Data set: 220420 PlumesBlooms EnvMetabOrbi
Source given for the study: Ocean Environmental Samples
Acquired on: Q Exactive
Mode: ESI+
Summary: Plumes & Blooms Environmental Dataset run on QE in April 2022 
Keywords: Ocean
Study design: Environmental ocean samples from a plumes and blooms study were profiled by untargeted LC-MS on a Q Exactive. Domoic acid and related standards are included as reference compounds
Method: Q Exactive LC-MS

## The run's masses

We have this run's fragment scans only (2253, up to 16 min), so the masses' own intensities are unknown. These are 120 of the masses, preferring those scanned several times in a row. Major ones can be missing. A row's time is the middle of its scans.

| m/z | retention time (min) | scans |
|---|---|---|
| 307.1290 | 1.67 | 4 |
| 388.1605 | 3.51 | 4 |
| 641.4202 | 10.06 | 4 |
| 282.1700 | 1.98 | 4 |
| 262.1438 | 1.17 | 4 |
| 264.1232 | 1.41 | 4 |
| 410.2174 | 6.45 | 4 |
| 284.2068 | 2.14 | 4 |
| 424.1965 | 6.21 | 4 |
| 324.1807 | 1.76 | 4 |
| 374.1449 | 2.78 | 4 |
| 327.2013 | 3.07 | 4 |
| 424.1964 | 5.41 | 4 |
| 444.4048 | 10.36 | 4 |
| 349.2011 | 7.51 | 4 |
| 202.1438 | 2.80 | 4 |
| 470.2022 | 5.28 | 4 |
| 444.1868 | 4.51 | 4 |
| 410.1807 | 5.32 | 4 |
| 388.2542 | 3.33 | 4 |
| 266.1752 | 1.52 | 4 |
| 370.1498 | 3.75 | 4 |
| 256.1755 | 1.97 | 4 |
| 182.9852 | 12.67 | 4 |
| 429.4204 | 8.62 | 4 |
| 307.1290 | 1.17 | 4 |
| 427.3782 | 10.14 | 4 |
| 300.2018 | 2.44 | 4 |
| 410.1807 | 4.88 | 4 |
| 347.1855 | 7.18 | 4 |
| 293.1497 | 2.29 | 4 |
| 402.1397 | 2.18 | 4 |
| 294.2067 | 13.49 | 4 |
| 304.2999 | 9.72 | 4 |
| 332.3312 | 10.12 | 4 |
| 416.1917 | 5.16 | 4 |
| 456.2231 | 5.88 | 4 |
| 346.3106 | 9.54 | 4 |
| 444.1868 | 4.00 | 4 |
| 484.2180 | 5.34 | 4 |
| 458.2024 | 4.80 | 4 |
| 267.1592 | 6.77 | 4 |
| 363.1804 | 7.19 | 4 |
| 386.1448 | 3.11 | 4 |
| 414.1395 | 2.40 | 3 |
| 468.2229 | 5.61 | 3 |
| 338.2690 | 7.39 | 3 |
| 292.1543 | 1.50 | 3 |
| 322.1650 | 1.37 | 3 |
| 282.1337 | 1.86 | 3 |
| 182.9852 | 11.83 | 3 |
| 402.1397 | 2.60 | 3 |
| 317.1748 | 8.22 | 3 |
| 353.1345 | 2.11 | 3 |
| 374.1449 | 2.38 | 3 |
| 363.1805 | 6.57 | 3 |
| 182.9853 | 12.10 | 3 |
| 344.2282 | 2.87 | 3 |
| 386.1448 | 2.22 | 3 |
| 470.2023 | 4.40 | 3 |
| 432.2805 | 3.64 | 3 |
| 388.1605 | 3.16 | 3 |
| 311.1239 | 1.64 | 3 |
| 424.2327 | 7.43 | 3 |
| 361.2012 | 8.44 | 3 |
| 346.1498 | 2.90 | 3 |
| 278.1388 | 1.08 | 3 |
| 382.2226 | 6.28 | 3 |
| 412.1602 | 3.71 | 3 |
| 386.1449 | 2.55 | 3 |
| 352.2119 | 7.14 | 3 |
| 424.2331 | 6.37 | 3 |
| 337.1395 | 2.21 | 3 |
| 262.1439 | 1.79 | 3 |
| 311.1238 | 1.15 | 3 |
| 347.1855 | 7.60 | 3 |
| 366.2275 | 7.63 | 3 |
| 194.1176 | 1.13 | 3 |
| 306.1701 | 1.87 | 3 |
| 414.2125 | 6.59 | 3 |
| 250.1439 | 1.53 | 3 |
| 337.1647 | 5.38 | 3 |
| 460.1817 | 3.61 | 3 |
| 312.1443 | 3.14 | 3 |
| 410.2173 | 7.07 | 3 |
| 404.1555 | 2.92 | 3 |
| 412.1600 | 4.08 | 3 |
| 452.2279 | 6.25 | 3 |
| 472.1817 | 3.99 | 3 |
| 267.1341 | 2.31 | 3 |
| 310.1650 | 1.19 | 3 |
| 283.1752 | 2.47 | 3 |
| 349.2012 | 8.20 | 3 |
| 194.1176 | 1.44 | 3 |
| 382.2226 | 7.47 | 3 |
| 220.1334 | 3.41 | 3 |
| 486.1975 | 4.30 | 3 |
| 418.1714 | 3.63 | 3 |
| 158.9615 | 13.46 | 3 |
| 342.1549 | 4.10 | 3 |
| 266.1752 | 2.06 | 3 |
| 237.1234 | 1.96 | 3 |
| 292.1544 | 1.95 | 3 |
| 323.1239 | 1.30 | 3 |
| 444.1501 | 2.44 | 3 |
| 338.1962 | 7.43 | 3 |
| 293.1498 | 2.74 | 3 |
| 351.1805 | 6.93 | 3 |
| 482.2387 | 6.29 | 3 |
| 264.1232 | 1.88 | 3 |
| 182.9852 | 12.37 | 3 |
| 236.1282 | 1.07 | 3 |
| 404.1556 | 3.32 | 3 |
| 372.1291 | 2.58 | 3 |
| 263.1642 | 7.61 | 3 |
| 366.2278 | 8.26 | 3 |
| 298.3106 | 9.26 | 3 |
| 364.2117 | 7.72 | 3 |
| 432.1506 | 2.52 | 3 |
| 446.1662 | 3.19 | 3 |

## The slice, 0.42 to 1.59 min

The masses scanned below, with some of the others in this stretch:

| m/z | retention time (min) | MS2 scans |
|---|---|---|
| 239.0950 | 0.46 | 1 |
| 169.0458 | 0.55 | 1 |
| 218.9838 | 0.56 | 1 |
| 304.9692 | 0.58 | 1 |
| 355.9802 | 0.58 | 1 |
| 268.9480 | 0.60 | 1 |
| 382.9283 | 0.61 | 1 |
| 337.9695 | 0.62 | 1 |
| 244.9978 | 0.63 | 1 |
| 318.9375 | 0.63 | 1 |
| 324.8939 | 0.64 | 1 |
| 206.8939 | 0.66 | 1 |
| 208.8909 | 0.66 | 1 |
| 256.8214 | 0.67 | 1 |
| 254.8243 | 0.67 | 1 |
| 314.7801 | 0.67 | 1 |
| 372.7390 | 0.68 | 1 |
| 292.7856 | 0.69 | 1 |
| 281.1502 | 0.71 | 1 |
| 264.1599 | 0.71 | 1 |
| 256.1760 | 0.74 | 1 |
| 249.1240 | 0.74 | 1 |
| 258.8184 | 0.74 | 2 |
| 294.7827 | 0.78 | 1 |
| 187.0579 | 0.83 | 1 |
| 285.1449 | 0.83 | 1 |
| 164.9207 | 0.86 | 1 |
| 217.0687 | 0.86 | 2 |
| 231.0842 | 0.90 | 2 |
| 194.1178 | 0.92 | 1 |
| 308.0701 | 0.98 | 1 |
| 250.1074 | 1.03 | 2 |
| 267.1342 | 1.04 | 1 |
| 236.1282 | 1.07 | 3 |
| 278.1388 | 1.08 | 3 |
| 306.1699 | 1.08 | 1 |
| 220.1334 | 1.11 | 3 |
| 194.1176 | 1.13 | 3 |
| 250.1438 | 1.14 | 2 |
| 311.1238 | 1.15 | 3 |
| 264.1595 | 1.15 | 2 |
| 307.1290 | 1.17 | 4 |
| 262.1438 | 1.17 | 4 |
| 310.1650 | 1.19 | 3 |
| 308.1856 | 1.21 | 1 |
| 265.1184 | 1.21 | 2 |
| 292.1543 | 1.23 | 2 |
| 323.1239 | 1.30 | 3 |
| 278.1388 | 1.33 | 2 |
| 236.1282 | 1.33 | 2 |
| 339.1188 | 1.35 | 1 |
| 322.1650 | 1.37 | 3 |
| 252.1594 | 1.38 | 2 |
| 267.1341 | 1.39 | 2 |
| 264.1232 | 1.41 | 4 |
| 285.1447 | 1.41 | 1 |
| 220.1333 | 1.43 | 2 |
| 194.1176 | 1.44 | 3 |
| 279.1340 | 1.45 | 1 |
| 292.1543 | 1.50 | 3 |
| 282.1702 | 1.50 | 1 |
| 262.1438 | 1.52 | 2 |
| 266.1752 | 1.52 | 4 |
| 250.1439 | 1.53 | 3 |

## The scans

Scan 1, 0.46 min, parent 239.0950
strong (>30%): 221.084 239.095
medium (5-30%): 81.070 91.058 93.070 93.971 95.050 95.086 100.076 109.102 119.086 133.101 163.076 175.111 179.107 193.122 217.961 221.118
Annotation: Losses from the precursor: H2O to 221.084. Small ions: 133.101 C10H13+, 119.086 C9H11+, 109.102 C8H13+, 93.070 C7H9+, 81.070 C6H9+. No formula scored well. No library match.

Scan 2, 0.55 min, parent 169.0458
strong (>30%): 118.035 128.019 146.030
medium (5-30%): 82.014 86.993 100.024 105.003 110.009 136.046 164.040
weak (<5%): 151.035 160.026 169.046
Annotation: Likely magnesium adduct ion: MgC5H9N2O3+. (p = 0.93)

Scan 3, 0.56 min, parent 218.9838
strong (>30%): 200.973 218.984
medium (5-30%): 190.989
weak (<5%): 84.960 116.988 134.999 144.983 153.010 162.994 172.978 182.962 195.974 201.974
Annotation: Likely inorganic or metal-containing ion. This scan alone may not settle the call. (p = 0.78)

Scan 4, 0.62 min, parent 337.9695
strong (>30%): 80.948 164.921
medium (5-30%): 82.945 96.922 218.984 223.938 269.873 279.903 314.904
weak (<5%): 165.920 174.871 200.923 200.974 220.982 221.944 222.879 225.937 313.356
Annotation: Likely inorganic or metal-containing ion. (p = 0.80)

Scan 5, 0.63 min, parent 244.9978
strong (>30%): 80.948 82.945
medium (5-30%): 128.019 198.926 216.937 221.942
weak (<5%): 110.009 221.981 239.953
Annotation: Likely inorganic or metal-containing ion. (p = 0.80)

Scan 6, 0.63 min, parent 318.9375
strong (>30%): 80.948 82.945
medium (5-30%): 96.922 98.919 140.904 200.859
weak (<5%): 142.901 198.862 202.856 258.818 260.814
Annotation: Likely inorganic or metal-containing ion. (p = 0.80)

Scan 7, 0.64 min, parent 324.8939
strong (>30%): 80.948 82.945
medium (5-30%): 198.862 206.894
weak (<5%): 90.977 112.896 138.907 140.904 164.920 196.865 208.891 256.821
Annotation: Likely inorganic or metal-containing ion. (p = 0.80)

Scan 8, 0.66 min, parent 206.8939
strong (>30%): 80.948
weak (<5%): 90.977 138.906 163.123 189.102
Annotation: Likely salt cluster ion: CHO2Cl2Na4+. (p = 0.97)

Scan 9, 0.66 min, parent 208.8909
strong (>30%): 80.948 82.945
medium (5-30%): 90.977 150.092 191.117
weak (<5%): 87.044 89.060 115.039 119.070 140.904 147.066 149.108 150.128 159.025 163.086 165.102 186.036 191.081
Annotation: Likely inorganic or metal-containing ion. (p = 0.80)

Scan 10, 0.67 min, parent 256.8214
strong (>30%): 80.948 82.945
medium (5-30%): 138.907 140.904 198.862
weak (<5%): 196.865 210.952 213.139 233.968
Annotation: Likely inorganic or metal-containing ion. (p = 0.80)

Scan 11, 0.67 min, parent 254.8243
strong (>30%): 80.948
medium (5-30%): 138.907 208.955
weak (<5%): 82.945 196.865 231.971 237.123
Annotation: Likely inorganic or metal-containing ion. (p = 0.80)

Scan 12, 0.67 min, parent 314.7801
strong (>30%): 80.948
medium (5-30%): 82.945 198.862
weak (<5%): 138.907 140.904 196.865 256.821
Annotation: Likely inorganic or metal-containing ion. (p = 0.80)

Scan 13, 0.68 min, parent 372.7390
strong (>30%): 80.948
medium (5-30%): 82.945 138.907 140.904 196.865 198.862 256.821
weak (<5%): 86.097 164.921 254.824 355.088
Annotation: Likely inorganic or metal-containing ion. (p = 0.80)

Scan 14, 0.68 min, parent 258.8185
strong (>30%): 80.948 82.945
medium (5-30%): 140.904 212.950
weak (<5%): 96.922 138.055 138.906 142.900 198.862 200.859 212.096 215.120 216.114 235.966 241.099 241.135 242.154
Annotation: Likely inorganic or metal-containing ion. (p = 0.80)

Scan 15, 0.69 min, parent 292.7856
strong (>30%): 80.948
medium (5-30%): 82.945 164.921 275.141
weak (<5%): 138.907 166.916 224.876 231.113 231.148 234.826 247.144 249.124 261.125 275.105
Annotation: Likely inorganic or metal-containing ion. (p = 0.80)

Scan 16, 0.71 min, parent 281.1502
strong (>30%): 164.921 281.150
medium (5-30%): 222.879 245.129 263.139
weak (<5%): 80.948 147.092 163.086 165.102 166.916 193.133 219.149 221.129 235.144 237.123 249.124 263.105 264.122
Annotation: Losses from the precursor: H2O to 263.139, 2 H2O to 245.129. No formula scored well. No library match.

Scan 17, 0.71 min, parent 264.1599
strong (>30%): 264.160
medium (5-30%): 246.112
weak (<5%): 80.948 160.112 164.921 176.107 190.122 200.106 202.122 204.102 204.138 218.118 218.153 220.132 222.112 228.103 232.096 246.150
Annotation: Losses from the precursor: H2O to 246.150, C2H6O to 218.118, C2H4O2 to 204.138. Assigned ions: 218.118 C13H16NO2+, 204.138 C13H18NO+, 190.122 C12H16NO+, 176.107 C11H14NO+. The ion is C15H22NO3+.

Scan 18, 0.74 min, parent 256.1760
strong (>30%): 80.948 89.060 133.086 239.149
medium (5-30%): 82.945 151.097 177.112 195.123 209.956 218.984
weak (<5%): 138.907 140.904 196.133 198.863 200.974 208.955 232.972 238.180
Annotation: Losses from the precursor: NH3 to 239.149. Fragments: 239.149 C10H23O6+, 133.086 C6H13O3+, 89.060 C4H9O2+. Likely pentaethylene glycol, OCCOCCOCCOCCOCCO (C10H22O6, [M+NH4]+). (p = 0.88). Class: Organooxygen compounds.
Candidates for C10H22O6 [M+NH4]+, with the chance of each:
0.88 pentaethylene glycol, OCCOCCOCCOCCOCCO
0.12 something else

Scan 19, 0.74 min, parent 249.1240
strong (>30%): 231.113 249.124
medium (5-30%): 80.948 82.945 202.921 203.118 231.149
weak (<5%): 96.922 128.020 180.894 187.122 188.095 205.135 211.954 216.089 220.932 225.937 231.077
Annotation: Losses from the precursor: H2O to 231.113, CH2O2 to 203.118. Ion formula probably C13H17N2O3+. This scan alone may not settle the call. (p = 0.78).
Candidates for C13H16N2O3 [M+H]+, with the chance of each:
0.05 CC1=C(N2CC2)C(=O)C(CCO)=C(N2CC2)C1=O
0.05 Cc1c(CO)c2c(n1C)C(=O)C=C(N(C)C)C2=O
0.90 something else

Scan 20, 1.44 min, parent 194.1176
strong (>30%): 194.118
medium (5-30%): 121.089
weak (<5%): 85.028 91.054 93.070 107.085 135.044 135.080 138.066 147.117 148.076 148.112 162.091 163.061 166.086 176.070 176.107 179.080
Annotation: Fragments: 176.107 C11H14NO+, 166.086 C9H12NO2+, 162.091 C10H12NO+, 148.112 C10H14N+, 148.076 C9H10NO+, 135.044 C8H7O2+. The ion is C11H16NO2+. (p = 1.00)

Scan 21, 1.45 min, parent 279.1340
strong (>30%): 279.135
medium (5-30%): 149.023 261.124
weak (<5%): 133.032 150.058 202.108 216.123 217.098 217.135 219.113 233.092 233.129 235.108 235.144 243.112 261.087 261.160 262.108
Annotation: The ion is C14H19N2O4+. (p = 0.94)

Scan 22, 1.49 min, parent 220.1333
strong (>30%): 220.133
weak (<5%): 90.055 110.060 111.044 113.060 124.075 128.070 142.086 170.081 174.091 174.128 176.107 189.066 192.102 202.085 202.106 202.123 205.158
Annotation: Fragments: 202.123 C13H16NO+, 174.128 C12H16N+, 90.055 C3H8NO2+. The ion is C13H18NO2+. (p = 0.99)

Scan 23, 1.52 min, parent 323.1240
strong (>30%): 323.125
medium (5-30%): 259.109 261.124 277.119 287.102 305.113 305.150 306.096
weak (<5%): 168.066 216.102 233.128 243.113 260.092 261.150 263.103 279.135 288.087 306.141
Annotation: Assigned ions: 305.113 C15H17N2O5+, 287.102 C15H15N2O4+, 277.119 C14H17N2O4+. The ion is C15H19N2O6+. (p = 0.99)

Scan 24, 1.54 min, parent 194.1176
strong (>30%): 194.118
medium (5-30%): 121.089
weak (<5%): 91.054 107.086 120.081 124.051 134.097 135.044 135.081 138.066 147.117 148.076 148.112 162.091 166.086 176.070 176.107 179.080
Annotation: Assigned product ions: 176.107 C11H14NO+, 166.086 C9H12NO2+. The ion is C11H16NO2+. (p = 1.00)

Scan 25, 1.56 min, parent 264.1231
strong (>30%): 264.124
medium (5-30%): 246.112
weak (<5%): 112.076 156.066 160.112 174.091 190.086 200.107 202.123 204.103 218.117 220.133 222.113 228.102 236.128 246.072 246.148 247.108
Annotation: Peaks explained: 246.112 C14H16NO3+, 220.133 C13H18NO2+, 218.117 C13H16NO2+, 204.103 C12H14NO2+, 202.123 C13H16NO+, 200.107 C13H14NO+. The ion is C14H18NO4+. (p = 1.00)

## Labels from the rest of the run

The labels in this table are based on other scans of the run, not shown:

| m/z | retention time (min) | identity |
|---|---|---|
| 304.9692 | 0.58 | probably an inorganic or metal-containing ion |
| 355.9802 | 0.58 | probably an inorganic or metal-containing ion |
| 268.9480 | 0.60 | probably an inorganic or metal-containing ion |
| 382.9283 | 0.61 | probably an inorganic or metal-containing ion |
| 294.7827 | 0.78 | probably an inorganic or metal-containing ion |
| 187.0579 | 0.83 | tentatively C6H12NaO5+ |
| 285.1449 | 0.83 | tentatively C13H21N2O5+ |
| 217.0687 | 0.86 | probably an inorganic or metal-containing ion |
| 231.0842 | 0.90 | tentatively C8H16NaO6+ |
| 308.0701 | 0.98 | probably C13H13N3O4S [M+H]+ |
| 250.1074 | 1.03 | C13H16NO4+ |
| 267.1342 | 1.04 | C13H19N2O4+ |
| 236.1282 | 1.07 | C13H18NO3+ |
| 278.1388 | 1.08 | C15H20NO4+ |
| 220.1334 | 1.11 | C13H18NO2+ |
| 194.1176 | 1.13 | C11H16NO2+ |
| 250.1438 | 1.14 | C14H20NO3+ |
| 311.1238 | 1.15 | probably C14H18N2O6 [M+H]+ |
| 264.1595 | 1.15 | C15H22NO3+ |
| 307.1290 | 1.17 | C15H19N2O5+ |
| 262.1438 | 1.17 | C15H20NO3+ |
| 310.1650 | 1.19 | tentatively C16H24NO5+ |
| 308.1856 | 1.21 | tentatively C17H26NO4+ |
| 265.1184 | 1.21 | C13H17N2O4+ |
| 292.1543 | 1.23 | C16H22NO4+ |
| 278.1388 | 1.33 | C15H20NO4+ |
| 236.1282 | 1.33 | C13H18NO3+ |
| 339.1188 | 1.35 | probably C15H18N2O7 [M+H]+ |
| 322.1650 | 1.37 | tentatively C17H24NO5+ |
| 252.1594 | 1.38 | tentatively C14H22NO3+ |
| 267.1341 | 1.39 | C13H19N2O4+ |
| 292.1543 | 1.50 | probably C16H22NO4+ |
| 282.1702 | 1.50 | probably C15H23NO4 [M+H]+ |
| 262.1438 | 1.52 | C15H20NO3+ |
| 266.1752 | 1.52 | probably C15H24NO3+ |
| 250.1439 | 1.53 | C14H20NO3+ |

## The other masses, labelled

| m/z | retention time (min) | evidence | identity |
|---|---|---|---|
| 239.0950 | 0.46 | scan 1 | unknown |
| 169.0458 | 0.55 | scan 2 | probably a magnesium adduct ion |
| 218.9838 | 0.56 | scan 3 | probably an inorganic or metal-containing ion |
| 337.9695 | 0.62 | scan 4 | probably an inorganic or metal-containing ion |
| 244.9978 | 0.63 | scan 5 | probably an inorganic or metal-containing ion |
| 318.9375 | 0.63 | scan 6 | probably an inorganic or metal-containing ion |
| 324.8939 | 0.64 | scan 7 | probably an inorganic or metal-containing ion |
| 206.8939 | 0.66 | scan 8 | probably a salt cluster ion |
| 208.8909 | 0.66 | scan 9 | probably an inorganic or metal-containing ion |
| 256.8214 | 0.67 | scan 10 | probably an inorganic or metal-containing ion |
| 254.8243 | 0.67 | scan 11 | probably an inorganic or metal-containing ion |
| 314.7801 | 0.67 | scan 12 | probably an inorganic or metal-containing ion |
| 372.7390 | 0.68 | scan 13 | probably an inorganic or metal-containing ion |
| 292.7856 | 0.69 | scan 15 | probably an inorganic or metal-containing ion |
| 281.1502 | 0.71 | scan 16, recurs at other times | unknown (perhaps background, or a peak's tail) |
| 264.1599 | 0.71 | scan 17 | probably C15H22NO3+ |
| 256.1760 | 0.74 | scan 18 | likely pentaethylene glycol, C10H22O6 [M+NH4]+, usually a lab contaminant |
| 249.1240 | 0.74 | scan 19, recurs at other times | tentatively C13H17N2O3+ (perhaps background, or a peak's tail) |
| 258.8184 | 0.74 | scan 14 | probably an inorganic or metal-containing ion |
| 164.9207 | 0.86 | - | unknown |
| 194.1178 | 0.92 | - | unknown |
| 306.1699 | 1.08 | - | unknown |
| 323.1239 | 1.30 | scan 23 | C15H19N2O6+ |
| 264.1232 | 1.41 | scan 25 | C14H18NO4+ |
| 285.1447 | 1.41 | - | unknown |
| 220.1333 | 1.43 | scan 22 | C13H18NO2+ |
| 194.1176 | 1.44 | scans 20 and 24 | C11H16NO2+ |
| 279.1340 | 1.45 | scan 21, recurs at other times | C14H19N2O4+ (perhaps background, or a peak's tail) |